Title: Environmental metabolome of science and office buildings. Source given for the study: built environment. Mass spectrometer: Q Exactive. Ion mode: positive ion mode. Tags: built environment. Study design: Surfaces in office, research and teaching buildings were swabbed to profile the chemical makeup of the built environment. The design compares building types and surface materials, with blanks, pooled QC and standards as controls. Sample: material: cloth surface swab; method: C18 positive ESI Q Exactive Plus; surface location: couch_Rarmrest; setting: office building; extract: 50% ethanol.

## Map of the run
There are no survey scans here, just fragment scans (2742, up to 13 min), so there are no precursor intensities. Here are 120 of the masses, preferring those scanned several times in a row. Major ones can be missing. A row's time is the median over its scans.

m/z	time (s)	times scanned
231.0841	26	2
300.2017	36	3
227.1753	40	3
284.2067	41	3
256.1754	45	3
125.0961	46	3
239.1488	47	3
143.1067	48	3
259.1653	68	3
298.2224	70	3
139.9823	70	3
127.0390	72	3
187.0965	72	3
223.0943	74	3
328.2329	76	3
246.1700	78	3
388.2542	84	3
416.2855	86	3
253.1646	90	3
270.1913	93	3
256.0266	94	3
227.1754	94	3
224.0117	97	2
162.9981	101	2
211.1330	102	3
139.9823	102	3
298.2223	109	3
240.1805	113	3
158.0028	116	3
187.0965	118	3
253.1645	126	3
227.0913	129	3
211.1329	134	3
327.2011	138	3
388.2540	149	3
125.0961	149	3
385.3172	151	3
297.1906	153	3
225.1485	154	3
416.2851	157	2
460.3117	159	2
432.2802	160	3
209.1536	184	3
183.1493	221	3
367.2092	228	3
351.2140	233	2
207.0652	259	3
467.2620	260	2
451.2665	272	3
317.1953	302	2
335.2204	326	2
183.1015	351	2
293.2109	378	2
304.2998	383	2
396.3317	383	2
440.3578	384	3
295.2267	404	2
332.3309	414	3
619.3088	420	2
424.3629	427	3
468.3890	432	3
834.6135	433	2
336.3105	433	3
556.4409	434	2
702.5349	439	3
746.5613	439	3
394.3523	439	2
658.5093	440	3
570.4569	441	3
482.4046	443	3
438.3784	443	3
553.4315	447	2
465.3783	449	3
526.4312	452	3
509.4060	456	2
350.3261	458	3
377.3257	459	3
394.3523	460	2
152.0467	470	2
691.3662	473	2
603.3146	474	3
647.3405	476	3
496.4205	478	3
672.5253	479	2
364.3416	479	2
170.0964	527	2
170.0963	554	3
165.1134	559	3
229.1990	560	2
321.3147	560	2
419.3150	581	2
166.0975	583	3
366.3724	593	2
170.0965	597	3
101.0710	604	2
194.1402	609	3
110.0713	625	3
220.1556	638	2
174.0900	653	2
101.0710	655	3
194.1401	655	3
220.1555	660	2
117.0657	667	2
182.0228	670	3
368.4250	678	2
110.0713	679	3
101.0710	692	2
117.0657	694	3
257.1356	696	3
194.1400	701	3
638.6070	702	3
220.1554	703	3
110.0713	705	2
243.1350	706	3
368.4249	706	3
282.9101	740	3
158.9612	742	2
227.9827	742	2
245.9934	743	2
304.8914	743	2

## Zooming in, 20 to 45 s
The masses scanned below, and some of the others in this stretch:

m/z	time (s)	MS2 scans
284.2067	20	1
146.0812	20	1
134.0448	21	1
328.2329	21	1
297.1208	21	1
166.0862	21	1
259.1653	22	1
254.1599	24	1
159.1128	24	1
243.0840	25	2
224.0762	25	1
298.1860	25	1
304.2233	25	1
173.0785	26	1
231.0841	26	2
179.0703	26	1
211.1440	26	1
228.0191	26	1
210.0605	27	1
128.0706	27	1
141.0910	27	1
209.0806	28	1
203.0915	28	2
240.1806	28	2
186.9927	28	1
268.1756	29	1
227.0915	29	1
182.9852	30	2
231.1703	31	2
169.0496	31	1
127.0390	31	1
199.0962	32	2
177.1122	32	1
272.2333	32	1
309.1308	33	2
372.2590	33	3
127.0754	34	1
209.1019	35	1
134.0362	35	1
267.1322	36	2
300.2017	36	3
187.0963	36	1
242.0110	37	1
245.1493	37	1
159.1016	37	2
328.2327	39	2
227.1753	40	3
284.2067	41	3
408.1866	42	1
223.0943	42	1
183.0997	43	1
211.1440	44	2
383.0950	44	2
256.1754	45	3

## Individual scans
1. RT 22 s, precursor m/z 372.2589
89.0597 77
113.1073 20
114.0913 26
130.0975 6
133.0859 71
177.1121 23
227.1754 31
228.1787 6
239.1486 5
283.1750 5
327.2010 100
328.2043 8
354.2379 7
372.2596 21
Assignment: Tentative composition C16H38NO8+. (p = 0.87). Class: Organooxygen compounds.
Peak assignments: 89.0597: C4H9O2+ | 133.0859: C6H13O3+ | 177.1121: C8H17O4+ | 239.1486: C10H23O6+ | 283.1750: C12H27O7+ (C4H11NO lost) | 327.2010: C14H31O8+ (C2H7N lost) | 372.2596: C16H38NO8+ precursor

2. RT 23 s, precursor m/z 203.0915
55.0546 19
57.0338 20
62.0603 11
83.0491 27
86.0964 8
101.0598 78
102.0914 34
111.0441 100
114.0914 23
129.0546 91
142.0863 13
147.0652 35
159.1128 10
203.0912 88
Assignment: Composition C9H15O5+; not identified further. (p = 1.00).
Candidates, with the chance of each: 0.09 6-(2,3-dihydroxypropoxy)-6-oxohexanoic acid, O=C(O)CCCCC(=O)OCC(O)CO as [M+H-H2O]+ | 0.03 6-(oxiran-2-ylmethoxy)-6-oxohexanoic acid, O=C(O)CCCCC(=O)OCC1CO1 as [M+H]+ | 0.03 O=C1CCCCC(=O)OCC(O)CO1 as [M+H]+ (in silico) | 0.85 none of these
Peak assignments: 55.0546: C4H7+ | 57.0338: C3H5O+ | 83.0491: C5H7O+ | 101.0598: C5H9O2+ | 111.0441: C6H7O2+ (C3H8O3 lost) | 129.0546: C6H9O3+ (C3H6O2 lost) | 147.0652: C6H11O4+ (C3H4O lost) | 203.0912: C9H15O5+ precursor

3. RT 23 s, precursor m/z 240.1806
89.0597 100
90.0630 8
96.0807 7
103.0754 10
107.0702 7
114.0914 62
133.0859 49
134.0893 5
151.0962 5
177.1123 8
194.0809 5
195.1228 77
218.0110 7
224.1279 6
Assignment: Composition C10H26NO5+; not identified further. (p = 0.99). Class: Organooxygen compounds.
Peak assignments: 89.0597: C4H9O2+ | 103.0754: C5H11O2+ | 107.0702: C4H11O3+ | 151.0962: C6H15O4+ (C4H11NO lost) | 177.1123: C8H17O4+ | 195.1228: C8H19O5+ (C2H7N lost)

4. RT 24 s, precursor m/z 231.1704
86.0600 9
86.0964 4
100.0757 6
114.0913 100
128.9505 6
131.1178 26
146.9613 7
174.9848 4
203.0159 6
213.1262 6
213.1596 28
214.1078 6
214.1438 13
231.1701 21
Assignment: Composition C11H23N2O3+; not identified further. (p = 0.96).
Candidates for C11H22N2O3 [M+H]+, with the chance of each: 0.24 6-(5-hydroxypentanoylamino)hexanamide, NC(=O)CCCCCNC(=O)CCCCO | 0.76 none of these
Peak assignments: 86.0600: C4H8NO+ | 86.0964: C5H12N+ | 100.0757: C5H10NO+ | 114.0913: C6H12NO+ | 131.1178: C6H15N2O+ | 213.1596: C11H21N2O2+ (H2O lost) | 214.1438: C11H20NO3+ (NH3 lost) | 231.1701: C11H23N2O3+ precursor

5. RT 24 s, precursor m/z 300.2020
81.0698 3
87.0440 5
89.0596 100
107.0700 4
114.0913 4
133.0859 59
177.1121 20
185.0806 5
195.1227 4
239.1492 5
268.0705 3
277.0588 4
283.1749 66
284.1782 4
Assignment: C12H26O7, seen as [M+NH4]+; assigned to Hexaethylene glycol, OCCOCCOCCOCCOCCOCCO. (p = 0.92). Class: Organooxygen compounds.
Candidates for C12H26O7 [M+NH4]+, with the chance of each: 0.92 Hexaethylene glycol, OCCOCCOCCOCCOCCOCCO | 0.08 none of these
Peak assignments: 87.0440: C4H7O2+ | 89.0596: C4H9O2+ | 133.0859: C6H13O3+ | 195.1227: C8H19O5+ | 239.1492: C10H23O6+ (C2H7NO lost) | 283.1749: C12H27O7+ (NH3 lost)

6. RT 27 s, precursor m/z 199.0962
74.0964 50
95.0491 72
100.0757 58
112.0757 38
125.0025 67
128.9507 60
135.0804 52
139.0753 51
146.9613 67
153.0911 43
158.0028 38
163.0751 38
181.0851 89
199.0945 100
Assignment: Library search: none. No formula scored well. Losses from the precursor: H2O to 181.0851, CH2O2 to 153.0911, C2H4O2 to 139.0753, CH2O2 + H2O to 135.0804. Small ions: 153.0911 C9H13O2+, 135.0804 C9H11O+, 95.0491 C6H7O+.

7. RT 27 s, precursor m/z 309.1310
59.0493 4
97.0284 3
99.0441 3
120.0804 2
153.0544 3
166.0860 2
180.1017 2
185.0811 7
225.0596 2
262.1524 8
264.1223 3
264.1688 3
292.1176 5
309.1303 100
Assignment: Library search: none. No formula scored well. Small ions: 153.0544 C8H9O3+, 120.0804 C8H10N+, 99.0441 C5H7O2+, 97.0284 C5H5O2+, 59.0493 C3H7O+. Possible markers: 120.0804 (phenylalanine immonium).

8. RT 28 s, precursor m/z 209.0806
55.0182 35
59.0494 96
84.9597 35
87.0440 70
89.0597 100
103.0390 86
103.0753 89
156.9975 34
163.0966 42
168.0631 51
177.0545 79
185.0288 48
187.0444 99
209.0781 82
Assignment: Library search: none. No formula scored well. Losses from the precursor: CH4O to 177.0545. Small ions: 103.0753 C5H11O2+, 103.0390 C4H7O3+, 89.0597 C4H9O2+, 87.0440 C4H7O2+, 59.0494 C3H7O+, 55.0182 C3H3O+. Possible markers: 89.0597 (polyethylene glycol unit).

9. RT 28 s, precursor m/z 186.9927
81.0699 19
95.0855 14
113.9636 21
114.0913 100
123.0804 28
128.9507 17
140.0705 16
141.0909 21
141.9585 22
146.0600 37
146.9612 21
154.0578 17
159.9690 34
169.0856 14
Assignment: Likely inorganic or metal-containing ion. This scan alone may not settle the call. (p = 0.78)

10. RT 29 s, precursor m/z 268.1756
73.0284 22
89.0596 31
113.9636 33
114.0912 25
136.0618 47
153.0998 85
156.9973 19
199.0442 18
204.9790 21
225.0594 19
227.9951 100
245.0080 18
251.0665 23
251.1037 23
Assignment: Tentative composition C11H26NO6+. This scan alone may not settle the call.

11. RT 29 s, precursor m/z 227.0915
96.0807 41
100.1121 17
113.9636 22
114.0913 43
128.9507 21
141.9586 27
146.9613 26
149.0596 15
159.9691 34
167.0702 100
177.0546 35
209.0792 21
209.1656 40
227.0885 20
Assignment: Composition C11H15O5+; not identified further.

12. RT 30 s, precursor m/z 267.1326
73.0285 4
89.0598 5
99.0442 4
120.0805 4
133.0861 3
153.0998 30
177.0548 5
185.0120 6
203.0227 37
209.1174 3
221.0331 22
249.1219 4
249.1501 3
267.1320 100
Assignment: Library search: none. No formula scored well. Small ions: 133.0861 C6H13O3+, 120.0805 C8H10N+, 99.0442 C5H7O2+, 89.0598 C4H9O2+, 73.0285 C3H5O2+.

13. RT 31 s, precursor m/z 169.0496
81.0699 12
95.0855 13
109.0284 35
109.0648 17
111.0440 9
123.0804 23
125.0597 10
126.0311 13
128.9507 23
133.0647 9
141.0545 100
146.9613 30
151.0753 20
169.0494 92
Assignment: C8H9O4+; most likely C8H8O4 as [M+H]+. No structure assigned. (p = 0.97).
Candidates for C8H8O4 [M+H]+, with the chance of each: 0.18 2,6-Dimethoxyquinone, COC1=CC(=O)C=C(OC)C1=O | 0.14 2,5-Dimethoxy-1,4-benzoquinone, COC1=CC(=O)C(OC)=CC1=O | 0.05 4,5-dimethoxycyclohexa-3,5-diene-1,2-dione, COC1=CC(=O)C(=O)C=C1OC | 0.04 3,5-dimethoxycyclohexa-3,5-diene-1,2-dione, COC1=CC(=O)C(=O)C(OC)=C1 | 0.59 none of these
Peak assignments: 81.0699: C6H9+ (C2O4 lost) | 109.0284: C6H5O2+ (C2H4O2 lost) | 111.0440: C6H7O2+ (C2H2O2 lost) | 125.0597: C7H9O2+ (CO2 lost) | 126.0311: C6H6O3+• | 141.0545: C7H9O3+ (CO lost) | 169.0494: C8H9O4+ precursor

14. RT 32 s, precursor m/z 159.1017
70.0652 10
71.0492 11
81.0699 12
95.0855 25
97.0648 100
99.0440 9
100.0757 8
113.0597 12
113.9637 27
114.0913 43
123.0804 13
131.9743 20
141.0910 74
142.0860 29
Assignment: C8H15O3+; most likely C8H14O3 as [M+H]+. No structure assigned. (p = 0.97).
Peak assignments: 71.0492: C4H7O+ (C4H8O2 lost) | 81.0699: C6H9+ (C2H6O3 lost) | 95.0855: C7H11+ (CH2O2 + H2O lost) | 97.0648: C6H9O+ (C2H6O2 lost) | 99.0440: C5H7O2+ (C3H8O lost) | 113.0597: C6H9O2+ (C2H6O lost) | 123.0804: C8H11O+ (2 H2O lost) | 141.0910: C8H13O2+ (H2O lost)

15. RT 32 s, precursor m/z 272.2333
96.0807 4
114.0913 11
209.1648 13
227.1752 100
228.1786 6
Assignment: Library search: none. Candidate ion formulas, none certain: C14H30N3O2+, score 0.80. Top candidate: [M+H]+ of C14H29N3O2. If C14H30N3O2+: assigned ions: 227.1752 C12H23N2O2+, 209.1648 C12H21N2O+, 114.0913 C6H12NO+, 96.0807 C6H10N+. Losses from the precursor: C2H7N to 227.1752.

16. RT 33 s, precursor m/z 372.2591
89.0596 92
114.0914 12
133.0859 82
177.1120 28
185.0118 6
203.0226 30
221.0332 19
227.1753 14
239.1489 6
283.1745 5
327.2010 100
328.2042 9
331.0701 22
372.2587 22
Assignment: C16H38NO8+; most likely C16H34O8 as [M+NH4]+. No structure assigned. (p = 0.85).
Peak assignments: 89.0596: C4H9O2+ | 133.0859: C6H13O3+ | 177.1120: C8H17O4+ | 239.1489: C10H23O6+ | 283.1745: C12H27O7+ (C4H11NO lost) | 327.2010: C14H31O8+ (C2H7N lost) | 372.2587: C16H38NO8+ precursor

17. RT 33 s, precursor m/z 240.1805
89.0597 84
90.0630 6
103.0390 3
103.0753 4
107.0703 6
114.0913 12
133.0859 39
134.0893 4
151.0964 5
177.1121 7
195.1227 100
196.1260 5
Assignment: [M+NH4]+ of C10H22O5, probably 3,6,9,12-Tetraoxatetradecan-1-ol, CCOCCOCCOCCOCCO. (p = 0.73).
Candidates for C10H22O5 [M+NH4]+, with the chance of each: 0.73 3,6,9,12-Tetraoxatetradecan-1-ol, CCOCCOCCOCCOCCO | 0.27 none of these
Peak assignments: 89.0597: C4H9O2+ | 107.0703: C4H11O3+ | 151.0964: C6H15O4+ (C4H11NO lost) | 177.1121: C8H17O4+ | 195.1227: C8H19O5+ (C2H7N lost)

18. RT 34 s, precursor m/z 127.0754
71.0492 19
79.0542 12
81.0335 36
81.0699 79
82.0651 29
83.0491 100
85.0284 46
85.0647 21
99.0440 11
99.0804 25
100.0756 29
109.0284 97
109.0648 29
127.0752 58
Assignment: C7H11O2+; most likely C7H10O2 as [M+H]+. No structure assigned. (p = 0.80).
Peak assignments: 71.0492: C4H7O+ (C3H4O lost) | 79.0542: C6H7+ (CH4O2 lost) | 81.0335: C5H5O+ (C2H6O lost) | 81.0699: C6H9+ (CH2O2 lost) | 83.0491: C5H7O+ (C2H4O lost) | 85.0284: C4H5O2+ (C3H6 lost) | 85.0647: C5H9O+ (C2H2O lost) | 99.0440: C5H7O2+ (C2H4 lost) | 99.0804: C6H11O+ (CO lost) | 109.0648: C7H9O+ (H2O lost) | 127.0752: C7H11O2+ precursor

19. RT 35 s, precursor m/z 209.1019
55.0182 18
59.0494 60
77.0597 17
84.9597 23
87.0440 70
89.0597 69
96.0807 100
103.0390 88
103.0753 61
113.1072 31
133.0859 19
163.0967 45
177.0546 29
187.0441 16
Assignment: Tentative composition C8H17O6+. (p = 0.84).
Peak assignments: 55.0182: C3H3O+ | 59.0494: C3H7O+ | 77.0597: C3H9O2+ | 87.0440: C4H7O2+ | 89.0597: C4H9O2+ | 103.0390: C4H7O3+ | 103.0753: C5H11O2+ | 133.0859: C6H13O3+ (C2H4O3 lost) | 163.0967: C7H15O4+ (CH2O2 lost)

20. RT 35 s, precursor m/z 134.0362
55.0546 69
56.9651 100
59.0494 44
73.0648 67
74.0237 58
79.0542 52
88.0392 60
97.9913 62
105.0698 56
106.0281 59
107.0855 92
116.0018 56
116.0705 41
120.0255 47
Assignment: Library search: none. No formula scored well. Small ions: 73.0648 C4H9O+, 59.0494 C3H7O+, 55.0546 C4H7+.

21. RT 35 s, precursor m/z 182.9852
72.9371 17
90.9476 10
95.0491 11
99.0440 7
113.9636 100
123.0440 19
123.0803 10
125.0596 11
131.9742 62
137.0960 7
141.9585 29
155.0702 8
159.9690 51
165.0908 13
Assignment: Likely iron adduct ion: FeC5H7N2O2+. This scan alone may not settle the call. (p = 0.86)

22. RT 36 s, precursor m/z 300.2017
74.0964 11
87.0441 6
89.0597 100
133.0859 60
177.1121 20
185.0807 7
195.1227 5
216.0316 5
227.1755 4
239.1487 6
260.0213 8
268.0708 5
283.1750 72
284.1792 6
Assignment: C12H26O7, seen as [M+NH4]+; assigned to Hexaethylene glycol, OCCOCCOCCOCCOCCOCCO. (p = 0.91). Class: Organooxygen compounds.
Candidates for C12H26O7 [M+NH4]+, with the chance of each: 0.91 Hexaethylene glycol, OCCOCCOCCOCCOCCOCCO | 0.09 none of these
Peak assignments: 87.0441: C4H7O2+ | 89.0597: C4H9O2+ | 133.0859: C6H13O3+ | 195.1227: C8H19O5+ | 239.1487: C10H23O6+ (C2H7NO lost) | 283.1750: C12H27O7+ (NH3 lost)

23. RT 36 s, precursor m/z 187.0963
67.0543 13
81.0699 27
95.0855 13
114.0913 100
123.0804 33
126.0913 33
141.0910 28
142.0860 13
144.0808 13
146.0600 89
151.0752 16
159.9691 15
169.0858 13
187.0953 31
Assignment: Composition C9H15O4+; not identified further. This scan alone may not settle the call. Much of the strong signal is not assigned to this ion.

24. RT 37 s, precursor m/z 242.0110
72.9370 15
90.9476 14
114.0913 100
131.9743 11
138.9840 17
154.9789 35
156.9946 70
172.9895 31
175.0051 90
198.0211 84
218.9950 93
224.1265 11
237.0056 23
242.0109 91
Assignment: Likely iron adduct ion: FeC8H12NO4+. (p = 0.91)

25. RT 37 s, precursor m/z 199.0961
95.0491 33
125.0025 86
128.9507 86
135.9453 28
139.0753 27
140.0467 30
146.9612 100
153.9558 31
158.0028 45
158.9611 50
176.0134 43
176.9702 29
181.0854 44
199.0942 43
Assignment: C10H15O4+; most likely C10H14O4 as [M+H]+. No structure assigned. Much of the strong signal is not assigned to this ion.

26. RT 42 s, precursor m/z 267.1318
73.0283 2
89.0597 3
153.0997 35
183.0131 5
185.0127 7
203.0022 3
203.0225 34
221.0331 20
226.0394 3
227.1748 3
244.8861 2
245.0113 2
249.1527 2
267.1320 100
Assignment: Composition C11H20N2NaO4+; not identified further. Another ion of the same compound would help confirm this.

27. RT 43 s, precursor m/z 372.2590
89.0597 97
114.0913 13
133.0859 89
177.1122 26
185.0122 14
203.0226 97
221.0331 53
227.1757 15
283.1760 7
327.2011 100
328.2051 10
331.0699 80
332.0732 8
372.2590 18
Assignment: C16H38NO8+; most likely C16H34O8 as [M+NH4]+. No structure assigned. (p = 0.92). Class: Organooxygen compounds. This scan alone may not settle the call.
Candidates for C16H34O8 [M+NH4]+, with the chance of each: 0.29 CCOCCOCCOCCOCCOCCOCCOCCO | 0.71 none of these
Peak assignments: 89.0597: C4H9O2+ | 133.0859: C6H13O3+ | 177.1122: C8H17O4+ | 283.1760: C12H27O7+ (C4H11NO lost) | 327.2011: C14H31O8+ (C2H7N lost) | 372.2590: C16H38NO8+ precursor

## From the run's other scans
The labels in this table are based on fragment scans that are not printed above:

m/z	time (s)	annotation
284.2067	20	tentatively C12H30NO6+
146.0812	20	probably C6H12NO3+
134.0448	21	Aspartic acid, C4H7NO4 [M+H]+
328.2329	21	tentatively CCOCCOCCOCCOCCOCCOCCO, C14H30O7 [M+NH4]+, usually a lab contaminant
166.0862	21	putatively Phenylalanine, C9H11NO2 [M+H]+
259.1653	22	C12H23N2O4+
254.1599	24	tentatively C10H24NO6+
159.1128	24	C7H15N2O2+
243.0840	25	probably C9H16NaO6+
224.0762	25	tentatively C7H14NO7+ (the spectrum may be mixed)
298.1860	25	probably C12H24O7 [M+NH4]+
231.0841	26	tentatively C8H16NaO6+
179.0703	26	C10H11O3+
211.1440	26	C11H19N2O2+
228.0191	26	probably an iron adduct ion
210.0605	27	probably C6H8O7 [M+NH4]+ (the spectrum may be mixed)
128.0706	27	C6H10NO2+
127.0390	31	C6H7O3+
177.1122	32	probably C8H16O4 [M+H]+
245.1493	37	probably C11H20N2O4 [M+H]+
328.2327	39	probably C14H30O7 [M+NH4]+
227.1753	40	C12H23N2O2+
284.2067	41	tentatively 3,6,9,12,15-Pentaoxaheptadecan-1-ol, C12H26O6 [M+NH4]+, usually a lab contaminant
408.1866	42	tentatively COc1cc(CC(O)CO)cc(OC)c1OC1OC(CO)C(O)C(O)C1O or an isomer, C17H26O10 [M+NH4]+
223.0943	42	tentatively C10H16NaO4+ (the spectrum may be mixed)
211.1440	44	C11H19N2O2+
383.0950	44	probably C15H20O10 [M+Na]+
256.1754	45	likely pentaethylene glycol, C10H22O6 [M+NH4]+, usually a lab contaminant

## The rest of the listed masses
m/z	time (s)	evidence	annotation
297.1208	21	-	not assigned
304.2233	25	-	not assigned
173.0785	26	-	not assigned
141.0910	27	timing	probably [M+H-2H2O]+ of the molecule that gives 177.1122 (C8H16O4)
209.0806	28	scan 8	not assigned
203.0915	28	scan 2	C9H15O5+
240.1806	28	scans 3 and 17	likely 3,6,9,12-Tetraoxatetradecan-1-ol, C10H22O5 [M+NH4]+, usually a lab contaminant
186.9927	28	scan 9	probably an inorganic or metal-containing ion
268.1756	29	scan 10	tentatively C11H26NO6+
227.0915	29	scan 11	probably C11H15O5+
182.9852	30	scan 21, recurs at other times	probably an iron adduct ion (perhaps background, or a peak's tail)
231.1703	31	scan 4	C11H23N2O3+
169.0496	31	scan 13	probably C8H8O4 [M+H]+
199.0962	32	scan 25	probably C10H14O4 [M+H]+ (the spectrum may be mixed)
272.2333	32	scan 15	not assigned
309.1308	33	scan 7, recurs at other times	not assigned (perhaps background, or a peak's tail)
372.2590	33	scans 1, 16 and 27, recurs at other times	probably C16H34O8 [M+NH4]+ (perhaps background, or a peak's tail)
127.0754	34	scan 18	probably C7H10O2 [M+H]+
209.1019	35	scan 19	tentatively C8H17O6+
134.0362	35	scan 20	not assigned
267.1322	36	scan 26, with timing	probably [M+Na]+ of the molecule that gives 245.1493 (C11H20N2O4)
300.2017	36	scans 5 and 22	Hexaethylene glycol, C12H26O7 [M+NH4]+, usually a lab contaminant
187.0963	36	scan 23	probably C9H15O4+ (the spectrum may be mixed)
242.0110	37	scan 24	probably an iron adduct ion
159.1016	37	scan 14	probably C8H14O3 [M+H]+
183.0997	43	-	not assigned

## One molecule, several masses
- At 32 s, 2 masses probably come from one molecule, C8H16O4: 177.1122 [M+H]+ and 141.0910 [M+H-2H2O]+.
- At 37 s, 2 masses probably come from one molecule, C11H20N2O4: 245.1493 [M+H]+ and 267.1322 [M+Na]+.